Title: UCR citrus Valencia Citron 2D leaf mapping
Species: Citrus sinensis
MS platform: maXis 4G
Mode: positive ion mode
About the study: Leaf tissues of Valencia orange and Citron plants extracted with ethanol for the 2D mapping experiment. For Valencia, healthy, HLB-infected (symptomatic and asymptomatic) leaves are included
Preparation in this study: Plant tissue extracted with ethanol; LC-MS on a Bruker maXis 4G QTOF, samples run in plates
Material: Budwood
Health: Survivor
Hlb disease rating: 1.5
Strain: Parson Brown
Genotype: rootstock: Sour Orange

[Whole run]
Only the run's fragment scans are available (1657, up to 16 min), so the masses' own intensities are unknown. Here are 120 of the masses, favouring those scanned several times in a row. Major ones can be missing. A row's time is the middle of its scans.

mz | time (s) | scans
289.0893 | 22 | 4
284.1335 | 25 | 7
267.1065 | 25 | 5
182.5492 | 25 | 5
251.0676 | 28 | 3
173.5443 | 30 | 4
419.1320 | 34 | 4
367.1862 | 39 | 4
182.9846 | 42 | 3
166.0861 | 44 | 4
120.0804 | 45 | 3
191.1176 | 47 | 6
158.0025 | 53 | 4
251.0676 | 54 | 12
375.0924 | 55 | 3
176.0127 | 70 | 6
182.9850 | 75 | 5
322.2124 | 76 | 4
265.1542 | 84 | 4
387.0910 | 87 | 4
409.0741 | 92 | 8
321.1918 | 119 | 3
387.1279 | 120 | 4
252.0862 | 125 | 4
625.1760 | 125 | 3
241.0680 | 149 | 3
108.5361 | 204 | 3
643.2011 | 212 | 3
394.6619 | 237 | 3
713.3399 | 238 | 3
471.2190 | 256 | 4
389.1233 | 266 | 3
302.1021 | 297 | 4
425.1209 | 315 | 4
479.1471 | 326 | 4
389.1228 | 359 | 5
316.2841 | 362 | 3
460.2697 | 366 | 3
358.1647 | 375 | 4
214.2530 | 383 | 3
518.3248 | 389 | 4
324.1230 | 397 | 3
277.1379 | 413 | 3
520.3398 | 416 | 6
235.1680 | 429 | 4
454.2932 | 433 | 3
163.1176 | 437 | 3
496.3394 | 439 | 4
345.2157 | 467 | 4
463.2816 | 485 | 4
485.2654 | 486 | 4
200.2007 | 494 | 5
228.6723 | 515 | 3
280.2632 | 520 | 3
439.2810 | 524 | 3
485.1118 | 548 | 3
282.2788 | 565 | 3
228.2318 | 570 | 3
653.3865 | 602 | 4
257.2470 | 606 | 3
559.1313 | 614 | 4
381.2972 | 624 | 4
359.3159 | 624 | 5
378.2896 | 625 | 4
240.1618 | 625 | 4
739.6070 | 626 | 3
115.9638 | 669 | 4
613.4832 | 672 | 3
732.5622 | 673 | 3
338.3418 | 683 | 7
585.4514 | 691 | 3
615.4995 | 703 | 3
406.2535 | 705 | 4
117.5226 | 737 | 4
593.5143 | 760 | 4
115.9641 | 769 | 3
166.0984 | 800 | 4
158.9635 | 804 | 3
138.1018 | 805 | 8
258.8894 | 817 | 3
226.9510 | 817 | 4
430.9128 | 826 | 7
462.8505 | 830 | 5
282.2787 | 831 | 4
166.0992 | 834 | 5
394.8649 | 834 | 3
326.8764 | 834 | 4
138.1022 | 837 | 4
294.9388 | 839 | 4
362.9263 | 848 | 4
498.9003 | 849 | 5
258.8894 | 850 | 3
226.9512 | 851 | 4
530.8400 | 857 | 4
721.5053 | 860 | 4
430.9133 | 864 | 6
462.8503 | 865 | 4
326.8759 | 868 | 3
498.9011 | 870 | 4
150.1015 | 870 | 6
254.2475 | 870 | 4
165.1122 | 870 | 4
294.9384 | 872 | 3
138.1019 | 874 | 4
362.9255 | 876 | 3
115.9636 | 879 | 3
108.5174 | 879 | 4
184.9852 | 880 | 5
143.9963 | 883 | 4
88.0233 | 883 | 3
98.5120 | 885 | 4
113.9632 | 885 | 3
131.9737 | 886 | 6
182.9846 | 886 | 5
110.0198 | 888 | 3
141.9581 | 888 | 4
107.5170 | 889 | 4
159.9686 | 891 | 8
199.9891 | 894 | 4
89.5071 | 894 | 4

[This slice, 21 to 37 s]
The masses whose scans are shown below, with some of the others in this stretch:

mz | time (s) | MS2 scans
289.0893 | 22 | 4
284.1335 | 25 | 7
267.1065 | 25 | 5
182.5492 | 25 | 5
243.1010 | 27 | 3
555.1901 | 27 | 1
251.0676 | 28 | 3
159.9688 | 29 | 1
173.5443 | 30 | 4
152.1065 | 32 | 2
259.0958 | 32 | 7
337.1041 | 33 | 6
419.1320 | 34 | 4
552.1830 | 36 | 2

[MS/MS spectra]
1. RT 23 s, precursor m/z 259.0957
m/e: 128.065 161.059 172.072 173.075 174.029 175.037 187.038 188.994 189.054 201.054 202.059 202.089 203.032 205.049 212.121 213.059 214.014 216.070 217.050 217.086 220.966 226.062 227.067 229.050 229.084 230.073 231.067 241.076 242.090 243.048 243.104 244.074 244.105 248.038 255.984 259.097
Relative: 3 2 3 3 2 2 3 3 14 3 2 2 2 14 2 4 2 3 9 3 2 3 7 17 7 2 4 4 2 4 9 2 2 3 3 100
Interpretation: Likely formula C15H14O4 ([M+H]+, ion C15H15O4+).
Peaks:
- 259.097 precursor
- 231.067 C13H11O4+ (loss of C2H4)
- 229.084 C14H13O3+ (loss of CH2O)
- 229.050 C13H9O4+ (loss of C2H6)
- 217.086 C13H13O3+ (loss of C2H2O)
- 217.050 C12H9O4+ (loss of C3H6)
- 205.049 C11H9O4+ (loss of C4H6)
- 203.032 C11H7O4+ (loss of C4H8)
- 201.054 C12H9O3+ (loss of C3H6O)
- 189.054 C11H9O3+ (loss of C4H6O)
- 187.038 C11H7O3+ (loss of C4H8O)
- 161.059 C10H9O2+ (loss of C5H6O2)

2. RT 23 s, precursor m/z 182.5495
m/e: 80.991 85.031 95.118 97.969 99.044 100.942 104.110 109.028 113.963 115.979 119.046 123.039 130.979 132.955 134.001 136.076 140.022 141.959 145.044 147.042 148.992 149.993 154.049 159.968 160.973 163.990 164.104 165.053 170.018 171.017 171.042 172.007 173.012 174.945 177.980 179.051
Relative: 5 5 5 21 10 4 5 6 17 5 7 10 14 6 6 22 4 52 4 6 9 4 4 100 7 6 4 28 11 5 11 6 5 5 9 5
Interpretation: Reads as inorganic or metal-containing ion.

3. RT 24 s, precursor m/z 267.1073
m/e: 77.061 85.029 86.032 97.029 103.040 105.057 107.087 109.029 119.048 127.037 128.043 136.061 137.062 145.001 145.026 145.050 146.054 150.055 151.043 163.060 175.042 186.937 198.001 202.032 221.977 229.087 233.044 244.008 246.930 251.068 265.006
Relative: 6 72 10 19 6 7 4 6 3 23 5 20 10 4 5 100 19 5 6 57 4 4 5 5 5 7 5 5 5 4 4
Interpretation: Tentative composition C10H19O8+.
Peaks:
- 163.060 C6H11O5+
- 145.050 C6H9O4+
- 127.037 C6H7O3+
- 109.029 C6H5O2+
- 103.040 C4H7O3+
- 97.029 C5H5O2+
- 85.029 C4H5O2+
- 77.061 C3H9O2+

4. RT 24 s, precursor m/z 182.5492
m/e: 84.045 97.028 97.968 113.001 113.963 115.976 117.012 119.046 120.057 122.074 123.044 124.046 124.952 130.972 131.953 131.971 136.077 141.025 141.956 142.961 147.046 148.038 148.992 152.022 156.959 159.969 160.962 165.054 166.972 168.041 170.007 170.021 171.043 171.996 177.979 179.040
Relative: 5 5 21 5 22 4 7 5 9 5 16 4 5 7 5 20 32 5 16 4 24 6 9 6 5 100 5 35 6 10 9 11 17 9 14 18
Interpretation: Reads as inorganic or metal-containing ion. A better scan would help confirm this.

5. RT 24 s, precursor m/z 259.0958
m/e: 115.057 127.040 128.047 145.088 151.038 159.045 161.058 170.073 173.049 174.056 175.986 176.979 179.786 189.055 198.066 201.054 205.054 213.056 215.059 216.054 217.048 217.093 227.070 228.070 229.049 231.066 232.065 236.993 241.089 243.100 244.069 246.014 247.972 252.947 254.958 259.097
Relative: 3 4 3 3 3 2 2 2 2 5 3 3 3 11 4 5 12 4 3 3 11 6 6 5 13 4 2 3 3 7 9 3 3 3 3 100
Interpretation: Composition C15H15O4+; not identified further.

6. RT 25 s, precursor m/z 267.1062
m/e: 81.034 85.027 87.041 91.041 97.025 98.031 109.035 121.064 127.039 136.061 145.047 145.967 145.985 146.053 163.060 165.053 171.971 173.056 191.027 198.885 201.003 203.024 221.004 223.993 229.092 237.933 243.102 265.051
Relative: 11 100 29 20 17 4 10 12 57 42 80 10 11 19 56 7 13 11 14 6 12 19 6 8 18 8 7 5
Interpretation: Tentative composition C10H19O8+. Some main peaks are unassigned, so the spectrum may be mixed.

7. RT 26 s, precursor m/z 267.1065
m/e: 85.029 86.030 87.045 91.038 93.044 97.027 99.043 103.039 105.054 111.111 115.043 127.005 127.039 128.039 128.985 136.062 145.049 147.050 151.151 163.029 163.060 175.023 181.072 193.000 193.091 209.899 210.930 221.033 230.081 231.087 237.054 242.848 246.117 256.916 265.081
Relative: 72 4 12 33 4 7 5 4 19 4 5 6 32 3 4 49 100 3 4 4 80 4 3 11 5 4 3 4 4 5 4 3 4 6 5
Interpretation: Tentative composition C10H19O8+.
Peaks:
- 231.087 C10H15O6+ (loss of 2 H2O)
- 163.060 C6H11O5+
- 145.049 C6H9O4+
- 127.039 C6H7O3+
- 105.054 C4H9O3+
- 103.039 C4H7O3+
- 99.043 C5H7O2+
- 97.027 C5H5O2+
- 91.038 C3H7O3+
- 87.045 C4H7O2+
- 85.029 C4H5O2+

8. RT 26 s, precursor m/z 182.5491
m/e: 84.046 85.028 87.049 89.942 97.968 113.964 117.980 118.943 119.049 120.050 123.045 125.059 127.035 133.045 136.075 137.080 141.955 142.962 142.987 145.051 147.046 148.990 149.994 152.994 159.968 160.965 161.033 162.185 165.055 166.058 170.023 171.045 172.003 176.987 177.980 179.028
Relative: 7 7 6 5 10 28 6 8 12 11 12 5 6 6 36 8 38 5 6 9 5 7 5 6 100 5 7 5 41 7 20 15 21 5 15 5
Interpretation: Reads as inorganic or metal-containing ion. A better scan would help confirm this.

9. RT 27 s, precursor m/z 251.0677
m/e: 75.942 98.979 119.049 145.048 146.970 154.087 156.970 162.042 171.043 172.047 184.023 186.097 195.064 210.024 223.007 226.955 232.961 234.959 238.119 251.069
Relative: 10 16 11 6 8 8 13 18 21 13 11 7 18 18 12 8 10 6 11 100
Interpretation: Composition C14H12NaO3+; not identified further. This ion alone may not settle the call.

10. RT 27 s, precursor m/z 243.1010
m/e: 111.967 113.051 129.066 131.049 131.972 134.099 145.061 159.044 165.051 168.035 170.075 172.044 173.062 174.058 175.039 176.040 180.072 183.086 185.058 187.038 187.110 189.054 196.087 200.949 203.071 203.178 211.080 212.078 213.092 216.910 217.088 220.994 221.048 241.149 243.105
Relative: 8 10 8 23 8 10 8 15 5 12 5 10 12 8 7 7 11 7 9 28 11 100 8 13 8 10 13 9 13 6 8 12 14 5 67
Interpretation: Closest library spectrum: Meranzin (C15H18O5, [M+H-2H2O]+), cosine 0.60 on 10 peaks; too weak to name it. Formula candidates: C15H15O3+, score 0.79. Assuming C15H15O3+: fragment formulas: 213.092 C14H13O2+, 203.071 C12H11O3+, 189.054 C11H9O3+, 187.038 C11H7O3+, 185.058 C12H9O2+, 175.039 C10H7O3+, 159.044 C10H7O2+, 131.049 C9H7O+. Neutral losses: C4H8 to 187.038.

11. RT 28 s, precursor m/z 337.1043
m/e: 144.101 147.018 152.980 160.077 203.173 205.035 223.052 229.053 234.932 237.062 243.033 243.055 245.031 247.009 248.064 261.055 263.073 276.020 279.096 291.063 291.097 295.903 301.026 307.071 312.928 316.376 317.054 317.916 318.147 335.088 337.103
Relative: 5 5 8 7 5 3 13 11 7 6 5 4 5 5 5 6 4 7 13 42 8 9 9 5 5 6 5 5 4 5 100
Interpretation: Tentatively CCOC(=O)C(CC)Sc1ncnc2sc3c(c12)CCCC3 (C16H20N2O2S2, [M+H]+). A better scan would help confirm this.
Candidates for C16H20N2O2S2 [M+H]+, with the chance of each:
- CCOC(=O)C(CC)Sc1ncnc2sc3c(c12)CCCC3: 62%
- not listed: 38%
Peaks:
- 337.103 precursor
- 291.097 C15H19N2S2+ (loss of CH2O2)
- 291.063 C14H15N2OS2+ (loss of C2H6O)
- 279.096 C14H19N2S2+ (loss of C2H2O2)
- 223.052 C10H11N2O2S+
- 205.035 C8H13O2S2+
- 160.077 C10H10NO+
- 144.101 C7H14NO2+

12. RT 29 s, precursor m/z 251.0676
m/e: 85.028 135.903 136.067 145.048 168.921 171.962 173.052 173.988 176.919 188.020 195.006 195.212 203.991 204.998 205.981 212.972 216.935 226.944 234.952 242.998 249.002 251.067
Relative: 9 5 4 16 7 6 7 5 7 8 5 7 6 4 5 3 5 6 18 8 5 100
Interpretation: Composition C14H12NaO3+; not identified further. This ion alone may not settle the call.

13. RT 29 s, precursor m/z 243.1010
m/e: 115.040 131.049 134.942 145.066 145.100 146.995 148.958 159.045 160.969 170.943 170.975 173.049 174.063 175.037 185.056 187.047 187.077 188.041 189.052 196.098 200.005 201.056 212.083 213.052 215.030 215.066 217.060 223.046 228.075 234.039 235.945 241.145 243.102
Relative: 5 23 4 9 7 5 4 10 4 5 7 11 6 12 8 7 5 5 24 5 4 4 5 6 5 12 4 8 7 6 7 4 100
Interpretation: Tentative composition C15H15O3+.

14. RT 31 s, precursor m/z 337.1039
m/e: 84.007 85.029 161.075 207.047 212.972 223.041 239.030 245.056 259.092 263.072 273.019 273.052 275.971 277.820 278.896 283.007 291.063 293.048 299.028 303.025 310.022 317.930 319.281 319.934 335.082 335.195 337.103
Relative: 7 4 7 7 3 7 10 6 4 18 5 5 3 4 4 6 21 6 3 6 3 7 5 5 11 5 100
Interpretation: Tentative composition C16H21N2O2S2+. A better scan would help confirm this.

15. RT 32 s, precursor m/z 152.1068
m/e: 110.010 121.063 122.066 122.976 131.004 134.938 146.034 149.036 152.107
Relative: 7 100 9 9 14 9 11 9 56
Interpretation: Composition C9H14NO+; not identified further. A better scan would help confirm this. Some main peaks are unassigned, so the spectrum may be mixed.

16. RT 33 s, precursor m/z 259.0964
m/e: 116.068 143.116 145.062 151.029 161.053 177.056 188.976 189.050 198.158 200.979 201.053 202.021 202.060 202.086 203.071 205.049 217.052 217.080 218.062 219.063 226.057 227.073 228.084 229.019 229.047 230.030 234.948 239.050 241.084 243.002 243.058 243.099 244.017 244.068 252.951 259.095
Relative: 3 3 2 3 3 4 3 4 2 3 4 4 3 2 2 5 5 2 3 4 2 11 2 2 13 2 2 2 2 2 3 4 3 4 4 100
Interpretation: Composition C15H15O4+; not identified further.

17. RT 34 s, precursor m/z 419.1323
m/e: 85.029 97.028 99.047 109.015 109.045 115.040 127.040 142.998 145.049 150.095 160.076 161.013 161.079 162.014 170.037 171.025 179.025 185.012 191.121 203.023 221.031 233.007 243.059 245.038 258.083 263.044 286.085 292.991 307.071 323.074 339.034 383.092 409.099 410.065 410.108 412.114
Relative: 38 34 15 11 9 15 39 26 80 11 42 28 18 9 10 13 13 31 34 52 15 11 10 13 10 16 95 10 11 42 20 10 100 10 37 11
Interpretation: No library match. Formula: undetermined. Small ions: 142.998 C5H3O5+, 85.029 C4H5O2+.

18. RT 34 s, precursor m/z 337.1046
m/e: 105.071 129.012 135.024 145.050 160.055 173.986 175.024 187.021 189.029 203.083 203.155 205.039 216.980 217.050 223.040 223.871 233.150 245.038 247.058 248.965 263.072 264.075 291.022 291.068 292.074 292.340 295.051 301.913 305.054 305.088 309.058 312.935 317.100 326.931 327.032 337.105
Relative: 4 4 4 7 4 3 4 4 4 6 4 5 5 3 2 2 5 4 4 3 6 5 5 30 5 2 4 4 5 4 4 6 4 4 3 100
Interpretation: Tentative composition C16H21N2O2S2+. A better scan would help confirm this.

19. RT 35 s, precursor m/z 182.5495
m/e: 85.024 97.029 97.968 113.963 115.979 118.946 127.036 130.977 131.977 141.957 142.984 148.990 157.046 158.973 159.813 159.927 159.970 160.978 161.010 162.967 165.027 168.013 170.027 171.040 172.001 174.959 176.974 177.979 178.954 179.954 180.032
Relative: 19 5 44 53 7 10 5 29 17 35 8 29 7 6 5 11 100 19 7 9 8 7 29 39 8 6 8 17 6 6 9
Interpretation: Reads as inorganic or metal-containing ion.

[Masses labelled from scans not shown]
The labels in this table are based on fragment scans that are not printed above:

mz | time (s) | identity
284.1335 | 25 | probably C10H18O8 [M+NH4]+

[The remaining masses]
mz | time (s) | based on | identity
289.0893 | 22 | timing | probably [M+Na]+ of the molecule that gives 284.1335 (C10H18O8)
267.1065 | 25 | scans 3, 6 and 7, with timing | probably [M+H]+ of the molecule that gives 284.1335 (C10H18O8)
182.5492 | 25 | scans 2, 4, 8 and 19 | probably an inorganic or metal-containing ion
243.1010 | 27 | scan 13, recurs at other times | tentatively C15H15O3+ (perhaps background, or a peak's tail)
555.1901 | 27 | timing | probably [2M+Na]+ of the molecule that gives 284.1335 (C10H18O8)
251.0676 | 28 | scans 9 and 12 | probably C14H12NaO3+
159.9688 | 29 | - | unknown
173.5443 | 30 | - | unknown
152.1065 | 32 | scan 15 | probably C9H14NO+ (the spectrum may be mixed)
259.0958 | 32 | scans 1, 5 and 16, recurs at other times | probably C15H14O4 [M+H]+ (perhaps background, or a peak's tail)
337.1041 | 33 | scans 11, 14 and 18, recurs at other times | tentatively CCOC(=O)C(CC)Sc1ncnc2sc3c(c12)CCCC3, C16H20N2O2S2 [M+H]+ (perhaps background, or a peak's tail)
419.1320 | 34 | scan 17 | unknown
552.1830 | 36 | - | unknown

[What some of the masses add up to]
- At 25 s, 4 masses probably come from one molecule, C10H18O8: 284.1335 [M+NH4]+, 267.1065 [M+H]+, 289.0893 [M+Na]+ and 555.1901 [2M+Na]+.